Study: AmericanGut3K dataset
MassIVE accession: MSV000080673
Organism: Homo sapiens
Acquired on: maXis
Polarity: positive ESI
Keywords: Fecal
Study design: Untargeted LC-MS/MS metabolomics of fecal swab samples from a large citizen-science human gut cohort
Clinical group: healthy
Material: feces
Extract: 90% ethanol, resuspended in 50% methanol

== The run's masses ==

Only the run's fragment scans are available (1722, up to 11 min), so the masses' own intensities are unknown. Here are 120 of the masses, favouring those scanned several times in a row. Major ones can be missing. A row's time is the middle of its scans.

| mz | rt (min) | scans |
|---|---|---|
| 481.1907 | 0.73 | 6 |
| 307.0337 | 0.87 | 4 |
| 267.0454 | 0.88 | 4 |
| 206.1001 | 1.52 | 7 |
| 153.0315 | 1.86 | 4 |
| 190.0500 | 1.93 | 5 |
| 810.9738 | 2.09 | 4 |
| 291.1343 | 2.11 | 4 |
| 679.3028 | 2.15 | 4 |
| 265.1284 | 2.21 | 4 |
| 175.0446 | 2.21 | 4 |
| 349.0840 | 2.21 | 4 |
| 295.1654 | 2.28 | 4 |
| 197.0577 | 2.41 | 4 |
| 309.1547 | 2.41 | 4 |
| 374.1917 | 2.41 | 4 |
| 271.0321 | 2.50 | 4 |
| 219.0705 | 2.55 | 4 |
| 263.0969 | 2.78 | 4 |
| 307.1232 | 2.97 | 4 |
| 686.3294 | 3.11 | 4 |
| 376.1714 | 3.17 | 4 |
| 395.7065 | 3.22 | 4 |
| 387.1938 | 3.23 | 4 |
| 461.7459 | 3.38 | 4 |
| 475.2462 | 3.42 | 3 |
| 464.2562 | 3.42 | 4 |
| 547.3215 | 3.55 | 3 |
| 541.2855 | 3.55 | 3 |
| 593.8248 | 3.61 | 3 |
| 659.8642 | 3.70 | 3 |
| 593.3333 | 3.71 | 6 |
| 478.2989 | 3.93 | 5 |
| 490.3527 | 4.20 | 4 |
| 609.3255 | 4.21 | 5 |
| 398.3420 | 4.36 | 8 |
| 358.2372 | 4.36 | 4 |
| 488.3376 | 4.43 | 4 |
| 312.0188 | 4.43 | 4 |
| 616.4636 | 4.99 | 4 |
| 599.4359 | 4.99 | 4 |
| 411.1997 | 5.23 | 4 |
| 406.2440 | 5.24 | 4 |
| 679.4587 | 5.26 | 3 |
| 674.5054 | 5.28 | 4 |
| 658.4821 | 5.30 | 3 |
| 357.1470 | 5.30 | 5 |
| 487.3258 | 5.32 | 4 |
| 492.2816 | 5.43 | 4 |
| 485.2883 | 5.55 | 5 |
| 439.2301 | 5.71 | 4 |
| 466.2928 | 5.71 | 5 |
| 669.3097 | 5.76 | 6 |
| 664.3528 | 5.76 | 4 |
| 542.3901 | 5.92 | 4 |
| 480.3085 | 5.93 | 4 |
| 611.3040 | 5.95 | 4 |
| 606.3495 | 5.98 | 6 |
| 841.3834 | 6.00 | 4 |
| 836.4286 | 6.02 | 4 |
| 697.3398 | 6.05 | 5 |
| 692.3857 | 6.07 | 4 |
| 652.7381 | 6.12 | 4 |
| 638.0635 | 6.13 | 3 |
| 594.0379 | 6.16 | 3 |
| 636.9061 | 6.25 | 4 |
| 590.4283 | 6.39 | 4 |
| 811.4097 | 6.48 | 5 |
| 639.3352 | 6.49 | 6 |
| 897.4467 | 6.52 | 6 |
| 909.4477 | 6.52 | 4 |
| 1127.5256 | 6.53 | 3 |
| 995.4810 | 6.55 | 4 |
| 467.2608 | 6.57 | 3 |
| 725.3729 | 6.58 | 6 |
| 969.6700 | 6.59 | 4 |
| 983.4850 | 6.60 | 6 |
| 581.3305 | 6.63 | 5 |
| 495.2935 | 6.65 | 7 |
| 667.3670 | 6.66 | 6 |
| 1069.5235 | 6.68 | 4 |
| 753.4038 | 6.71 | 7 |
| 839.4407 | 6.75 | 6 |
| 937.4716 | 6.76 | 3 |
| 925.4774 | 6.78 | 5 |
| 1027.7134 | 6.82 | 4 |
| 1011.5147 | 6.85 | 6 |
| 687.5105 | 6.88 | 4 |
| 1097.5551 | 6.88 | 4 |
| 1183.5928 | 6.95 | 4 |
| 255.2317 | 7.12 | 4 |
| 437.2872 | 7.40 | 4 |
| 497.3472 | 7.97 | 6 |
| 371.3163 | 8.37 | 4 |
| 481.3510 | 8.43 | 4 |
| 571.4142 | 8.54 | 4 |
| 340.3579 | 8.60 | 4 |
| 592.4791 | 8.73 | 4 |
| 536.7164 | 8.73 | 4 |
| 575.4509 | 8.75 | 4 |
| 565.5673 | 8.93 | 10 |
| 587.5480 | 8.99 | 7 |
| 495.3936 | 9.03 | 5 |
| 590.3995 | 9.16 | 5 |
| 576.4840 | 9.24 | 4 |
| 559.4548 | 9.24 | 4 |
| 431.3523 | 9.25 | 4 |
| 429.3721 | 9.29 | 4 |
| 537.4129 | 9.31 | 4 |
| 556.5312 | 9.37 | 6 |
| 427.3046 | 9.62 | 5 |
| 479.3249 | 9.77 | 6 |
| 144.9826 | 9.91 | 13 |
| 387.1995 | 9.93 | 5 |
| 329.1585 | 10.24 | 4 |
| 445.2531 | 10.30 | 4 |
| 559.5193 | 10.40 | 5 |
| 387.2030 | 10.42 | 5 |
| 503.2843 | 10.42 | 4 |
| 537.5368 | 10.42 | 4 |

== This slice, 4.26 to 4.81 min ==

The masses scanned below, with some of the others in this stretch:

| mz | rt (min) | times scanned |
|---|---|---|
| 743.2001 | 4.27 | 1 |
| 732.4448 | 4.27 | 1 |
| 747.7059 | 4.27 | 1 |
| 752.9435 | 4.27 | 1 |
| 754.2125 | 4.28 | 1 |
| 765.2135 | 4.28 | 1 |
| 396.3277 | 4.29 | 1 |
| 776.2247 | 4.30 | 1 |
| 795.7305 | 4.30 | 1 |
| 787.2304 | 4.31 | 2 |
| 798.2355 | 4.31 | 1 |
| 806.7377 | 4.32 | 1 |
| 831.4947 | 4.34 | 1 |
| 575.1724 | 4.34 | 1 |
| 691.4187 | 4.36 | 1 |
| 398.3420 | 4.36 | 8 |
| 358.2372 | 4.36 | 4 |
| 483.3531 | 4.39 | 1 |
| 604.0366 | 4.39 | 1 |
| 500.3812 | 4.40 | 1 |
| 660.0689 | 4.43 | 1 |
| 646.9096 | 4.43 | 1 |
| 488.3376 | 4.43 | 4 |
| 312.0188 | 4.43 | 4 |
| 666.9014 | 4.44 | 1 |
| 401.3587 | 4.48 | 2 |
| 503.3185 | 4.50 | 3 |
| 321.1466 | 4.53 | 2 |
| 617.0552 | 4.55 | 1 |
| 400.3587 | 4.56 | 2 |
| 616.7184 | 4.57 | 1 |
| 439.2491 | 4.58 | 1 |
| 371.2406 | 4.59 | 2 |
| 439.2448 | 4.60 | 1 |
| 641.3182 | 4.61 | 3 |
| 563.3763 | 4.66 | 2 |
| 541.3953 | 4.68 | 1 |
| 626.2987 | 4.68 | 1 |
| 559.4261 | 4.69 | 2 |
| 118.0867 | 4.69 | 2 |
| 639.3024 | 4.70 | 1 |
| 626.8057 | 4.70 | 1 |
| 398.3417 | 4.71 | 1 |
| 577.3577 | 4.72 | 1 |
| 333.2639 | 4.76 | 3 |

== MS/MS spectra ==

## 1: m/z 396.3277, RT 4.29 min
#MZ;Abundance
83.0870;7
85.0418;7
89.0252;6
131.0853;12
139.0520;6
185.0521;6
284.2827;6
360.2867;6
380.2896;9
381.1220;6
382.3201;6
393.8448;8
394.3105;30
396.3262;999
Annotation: Tentative composition C27H42NO+. A better scan would help confirm this.

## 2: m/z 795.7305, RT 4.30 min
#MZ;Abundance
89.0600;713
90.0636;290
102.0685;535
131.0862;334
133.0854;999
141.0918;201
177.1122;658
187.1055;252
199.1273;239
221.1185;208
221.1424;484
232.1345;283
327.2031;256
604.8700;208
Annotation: By mass alone: 131.0862 C10H11+, 89.0600 C4H9O2+.

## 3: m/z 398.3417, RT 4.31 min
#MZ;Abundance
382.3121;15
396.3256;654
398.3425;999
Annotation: Tentative composition C27H44NO+.

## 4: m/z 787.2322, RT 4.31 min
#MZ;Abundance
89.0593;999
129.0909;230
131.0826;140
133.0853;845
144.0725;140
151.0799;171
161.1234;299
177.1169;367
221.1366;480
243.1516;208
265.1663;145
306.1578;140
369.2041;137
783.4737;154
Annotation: By mass alone: 89.0593 C4H9O2+.

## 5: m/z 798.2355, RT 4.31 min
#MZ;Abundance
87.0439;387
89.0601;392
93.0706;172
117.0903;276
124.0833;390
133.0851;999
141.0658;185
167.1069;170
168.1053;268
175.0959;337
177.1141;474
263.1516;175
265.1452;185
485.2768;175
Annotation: By mass alone: 93.0706 C7H9+, 89.0601 C4H9O2+, 87.0439 C4H7O2+.

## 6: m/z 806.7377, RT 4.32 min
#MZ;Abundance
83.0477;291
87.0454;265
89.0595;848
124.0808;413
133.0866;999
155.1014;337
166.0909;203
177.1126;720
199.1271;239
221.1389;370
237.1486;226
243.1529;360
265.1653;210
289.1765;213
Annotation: By mass alone: 89.0595 C4H9O2+.

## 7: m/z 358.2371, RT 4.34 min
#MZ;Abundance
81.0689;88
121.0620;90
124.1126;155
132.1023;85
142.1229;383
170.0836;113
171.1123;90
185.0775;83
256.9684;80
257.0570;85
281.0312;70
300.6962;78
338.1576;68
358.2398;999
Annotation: By mass alone: 142.1229 C8H16NO+, 132.1023 C6H14NO2+, 124.1126 C8H14N+, 81.0689 C6H9+.

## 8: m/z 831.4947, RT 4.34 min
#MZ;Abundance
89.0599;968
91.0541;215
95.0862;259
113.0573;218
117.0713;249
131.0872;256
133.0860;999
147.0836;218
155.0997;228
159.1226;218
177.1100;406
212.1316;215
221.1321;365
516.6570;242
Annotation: By mass alone: 95.0862 C7H11+, 91.0541 C7H7+, 89.0599 C4H9O2+.

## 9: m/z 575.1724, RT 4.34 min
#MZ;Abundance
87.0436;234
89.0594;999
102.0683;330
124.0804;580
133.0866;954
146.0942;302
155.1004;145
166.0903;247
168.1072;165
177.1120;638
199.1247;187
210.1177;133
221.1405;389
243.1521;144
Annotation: By mass alone: 89.0594 C4H9O2+, 87.0436 C4H7O2+.

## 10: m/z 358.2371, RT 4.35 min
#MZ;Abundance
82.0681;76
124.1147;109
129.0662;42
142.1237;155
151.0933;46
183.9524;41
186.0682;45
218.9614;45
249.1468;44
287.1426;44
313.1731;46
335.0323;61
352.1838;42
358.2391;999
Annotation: Tentative composition C22H32NO3+.

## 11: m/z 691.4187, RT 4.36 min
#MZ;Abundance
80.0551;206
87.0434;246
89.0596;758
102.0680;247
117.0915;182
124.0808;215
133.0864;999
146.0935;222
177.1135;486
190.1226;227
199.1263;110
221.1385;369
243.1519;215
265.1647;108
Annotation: By mass alone: 117.0915 C6H13O2+, 89.0596 C4H9O2+, 87.0434 C4H7O2+.

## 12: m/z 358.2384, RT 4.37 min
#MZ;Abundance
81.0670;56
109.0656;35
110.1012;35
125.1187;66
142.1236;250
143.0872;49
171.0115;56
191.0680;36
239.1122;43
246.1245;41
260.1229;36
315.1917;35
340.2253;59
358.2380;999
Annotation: Tentative composition C22H32NO3+. A better scan would help confirm this.

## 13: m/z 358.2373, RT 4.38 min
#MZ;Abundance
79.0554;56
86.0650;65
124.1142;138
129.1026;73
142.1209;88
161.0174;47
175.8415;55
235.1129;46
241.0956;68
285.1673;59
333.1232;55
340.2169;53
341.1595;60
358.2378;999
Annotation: Tentative composition C22H32NO3+.

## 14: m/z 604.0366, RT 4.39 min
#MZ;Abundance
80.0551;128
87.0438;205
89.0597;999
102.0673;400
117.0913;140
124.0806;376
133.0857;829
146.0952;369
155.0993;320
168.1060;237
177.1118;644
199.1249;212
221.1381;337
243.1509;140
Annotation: By mass alone: 117.0913 C6H13O2+, 89.0597 C4H9O2+, 87.0438 C4H7O2+.

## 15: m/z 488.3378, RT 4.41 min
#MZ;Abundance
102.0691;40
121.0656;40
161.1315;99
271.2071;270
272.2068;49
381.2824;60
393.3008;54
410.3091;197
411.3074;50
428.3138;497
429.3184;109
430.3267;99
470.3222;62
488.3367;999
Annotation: Composition C29H46NO5+; not identified further. A better scan would help confirm this.

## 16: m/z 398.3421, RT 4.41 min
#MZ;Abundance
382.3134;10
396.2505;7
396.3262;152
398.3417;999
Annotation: Composition C27H44NO+; not identified further.

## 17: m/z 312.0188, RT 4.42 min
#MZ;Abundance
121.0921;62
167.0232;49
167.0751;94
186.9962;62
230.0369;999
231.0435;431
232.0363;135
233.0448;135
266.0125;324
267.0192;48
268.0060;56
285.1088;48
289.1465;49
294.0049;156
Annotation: Mass differences fit CH2O2 to 266.0125. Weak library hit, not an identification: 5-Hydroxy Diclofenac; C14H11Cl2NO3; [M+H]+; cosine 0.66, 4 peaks.

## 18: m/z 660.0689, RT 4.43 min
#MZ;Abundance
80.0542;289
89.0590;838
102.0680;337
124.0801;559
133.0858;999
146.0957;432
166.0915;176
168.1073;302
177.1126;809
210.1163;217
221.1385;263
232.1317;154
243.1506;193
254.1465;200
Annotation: By mass alone: 146.0957 C10H12N+, 89.0590 C4H9O2+.

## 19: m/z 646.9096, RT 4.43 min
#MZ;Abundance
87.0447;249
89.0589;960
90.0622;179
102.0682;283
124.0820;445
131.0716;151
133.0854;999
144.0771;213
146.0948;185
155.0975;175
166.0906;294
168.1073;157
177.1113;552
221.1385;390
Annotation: By mass alone: 89.0589 C4H9O2+, 87.0447 C4H7O2+.

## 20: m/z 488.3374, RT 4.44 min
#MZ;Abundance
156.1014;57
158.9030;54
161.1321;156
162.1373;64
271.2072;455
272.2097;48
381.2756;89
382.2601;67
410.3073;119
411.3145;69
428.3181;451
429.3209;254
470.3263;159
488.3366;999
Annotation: Composition C29H46NO5+; not identified further. A better scan would help confirm this.

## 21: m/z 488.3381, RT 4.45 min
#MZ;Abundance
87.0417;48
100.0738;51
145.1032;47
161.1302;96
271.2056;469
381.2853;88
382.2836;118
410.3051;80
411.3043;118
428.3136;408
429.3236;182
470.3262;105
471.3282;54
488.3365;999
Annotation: C29H46NO5+; most likely C29H45NO5 as [M+H]+. No structure assigned.
Peak formulas, by exact mass: 488.3365 precursor | 470.3262 C29H44NO4+ (H2O lost) | 429.3236 C27H43NO3+• | 428.3136 C27H42NO3+ (C2H4O2 lost) | 410.3051 C27H40NO2+ (C2H6O3 lost) | 382.2836 C26H38O2+• | 381.2853 C22H39NO4+• | 271.2056 C19H27O+

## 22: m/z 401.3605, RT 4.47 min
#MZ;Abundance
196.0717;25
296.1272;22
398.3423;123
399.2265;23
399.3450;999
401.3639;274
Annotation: Composition C27H46NO+; not identified further. What was isolated is the M+1 isotope of that ion.

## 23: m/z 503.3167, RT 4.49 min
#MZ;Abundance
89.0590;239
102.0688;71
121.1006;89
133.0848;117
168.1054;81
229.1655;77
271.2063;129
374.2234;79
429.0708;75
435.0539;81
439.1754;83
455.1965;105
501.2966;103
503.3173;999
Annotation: By mass alone: 121.1006 C9H13+, 89.0590 C4H9O2+.

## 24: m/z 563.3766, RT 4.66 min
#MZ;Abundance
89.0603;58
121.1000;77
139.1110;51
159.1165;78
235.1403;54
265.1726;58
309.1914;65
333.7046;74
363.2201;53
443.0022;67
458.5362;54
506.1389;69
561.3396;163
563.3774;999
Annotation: Composition C27H56NaO10+; not identified further. Another ion of the same compound would help confirm this.

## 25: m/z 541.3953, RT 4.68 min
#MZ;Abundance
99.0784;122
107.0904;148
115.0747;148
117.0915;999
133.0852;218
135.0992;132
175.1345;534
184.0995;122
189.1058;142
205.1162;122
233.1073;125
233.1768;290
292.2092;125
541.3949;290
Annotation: Likely PPG (9), CC(O)COC(C)COC(C)COC(C)COC(C)COC(C)COC(C)COC(C)COC(C)CO (C27H56O10, [M+H]+).

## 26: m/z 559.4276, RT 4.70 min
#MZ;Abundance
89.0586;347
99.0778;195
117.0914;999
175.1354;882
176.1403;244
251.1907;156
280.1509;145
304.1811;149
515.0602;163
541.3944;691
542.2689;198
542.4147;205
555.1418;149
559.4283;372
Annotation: By mass alone: 117.0914 C6H13O2+, 89.0586 C4H9O2+.

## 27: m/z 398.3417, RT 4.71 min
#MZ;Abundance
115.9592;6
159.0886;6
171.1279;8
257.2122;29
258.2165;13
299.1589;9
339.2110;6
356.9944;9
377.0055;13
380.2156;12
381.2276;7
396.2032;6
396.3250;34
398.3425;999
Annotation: Composition C27H44NO+; not identified further.

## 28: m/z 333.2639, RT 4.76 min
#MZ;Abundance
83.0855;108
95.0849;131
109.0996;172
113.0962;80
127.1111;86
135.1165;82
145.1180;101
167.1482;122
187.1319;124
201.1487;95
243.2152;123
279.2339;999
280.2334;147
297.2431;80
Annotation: Tentative composition C18H37O5+. A better scan would help confirm this.

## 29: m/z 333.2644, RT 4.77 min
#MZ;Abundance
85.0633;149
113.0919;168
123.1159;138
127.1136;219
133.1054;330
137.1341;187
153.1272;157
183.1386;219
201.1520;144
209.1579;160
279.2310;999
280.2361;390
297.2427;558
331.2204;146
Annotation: Composition C18H37O5+; not identified further. A better scan would help confirm this.

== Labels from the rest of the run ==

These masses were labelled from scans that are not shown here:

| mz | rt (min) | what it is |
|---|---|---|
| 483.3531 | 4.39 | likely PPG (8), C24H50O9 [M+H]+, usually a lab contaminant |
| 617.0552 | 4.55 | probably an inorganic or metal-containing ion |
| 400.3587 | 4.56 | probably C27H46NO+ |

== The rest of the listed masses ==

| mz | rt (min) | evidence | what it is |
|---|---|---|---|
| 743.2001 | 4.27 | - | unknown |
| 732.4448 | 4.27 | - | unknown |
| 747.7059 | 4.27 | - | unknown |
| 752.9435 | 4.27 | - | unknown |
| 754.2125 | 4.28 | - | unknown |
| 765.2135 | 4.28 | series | probably a PEG-type polymer or detergent, in a series with steps of C2H4O |
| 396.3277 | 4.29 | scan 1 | tentatively C27H42NO+ |
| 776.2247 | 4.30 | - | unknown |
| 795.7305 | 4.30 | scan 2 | unknown |
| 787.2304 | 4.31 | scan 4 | unknown |
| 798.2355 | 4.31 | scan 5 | unknown |
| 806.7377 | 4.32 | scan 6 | unknown |
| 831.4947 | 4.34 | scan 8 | unknown |
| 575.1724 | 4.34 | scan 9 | unknown |
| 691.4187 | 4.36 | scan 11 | unknown |
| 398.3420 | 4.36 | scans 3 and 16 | tentatively C27H44NO+ |
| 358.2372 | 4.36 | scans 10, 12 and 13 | tentatively C22H32NO3+ |
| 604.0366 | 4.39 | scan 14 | unknown |
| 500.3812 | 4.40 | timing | probably [M+NH4]+ of the molecule that gives 483.3531 (likely PPG (8)), usually a lab contaminant |
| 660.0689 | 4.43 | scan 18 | unknown |
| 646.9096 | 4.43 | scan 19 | unknown |
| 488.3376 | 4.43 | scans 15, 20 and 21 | probably C29H45NO5 [M+H]+ |
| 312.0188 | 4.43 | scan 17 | unknown |
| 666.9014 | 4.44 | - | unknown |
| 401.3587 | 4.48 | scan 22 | perhaps an isotope peak of C27H46NO+ |
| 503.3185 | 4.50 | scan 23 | unknown |
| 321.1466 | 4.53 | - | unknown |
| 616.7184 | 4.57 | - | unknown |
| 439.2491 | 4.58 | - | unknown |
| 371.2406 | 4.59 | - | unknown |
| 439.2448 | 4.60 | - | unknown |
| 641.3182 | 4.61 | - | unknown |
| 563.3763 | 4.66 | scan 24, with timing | probably [M+Na]+ of the molecule that gives 541.3953 (likely PPG (9)), usually a lab contaminant |
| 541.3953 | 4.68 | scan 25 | likely PPG (9), C27H56O10 [M+H]+, usually a lab contaminant |
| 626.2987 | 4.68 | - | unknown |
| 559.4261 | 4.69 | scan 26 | unknown |
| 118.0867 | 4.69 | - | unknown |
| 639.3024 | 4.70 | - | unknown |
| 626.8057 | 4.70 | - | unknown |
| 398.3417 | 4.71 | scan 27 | probably C27H44NO+ |
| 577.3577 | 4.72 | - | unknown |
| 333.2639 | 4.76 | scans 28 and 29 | tentatively C18H37O5+ |

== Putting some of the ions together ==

- At 4.39 min, 2 masses probably come from one molecule, likely PPG (8) (C24H50O9), usually a lab contaminant: 483.3531 [M+H]+ and 500.3812 [M+NH4]+.
- At 4.68 min, 2 masses probably come from one molecule, likely PPG (9) (C27H56O10), usually a lab contaminant: 541.3953 [M+H]+ and 563.3763 [M+Na]+.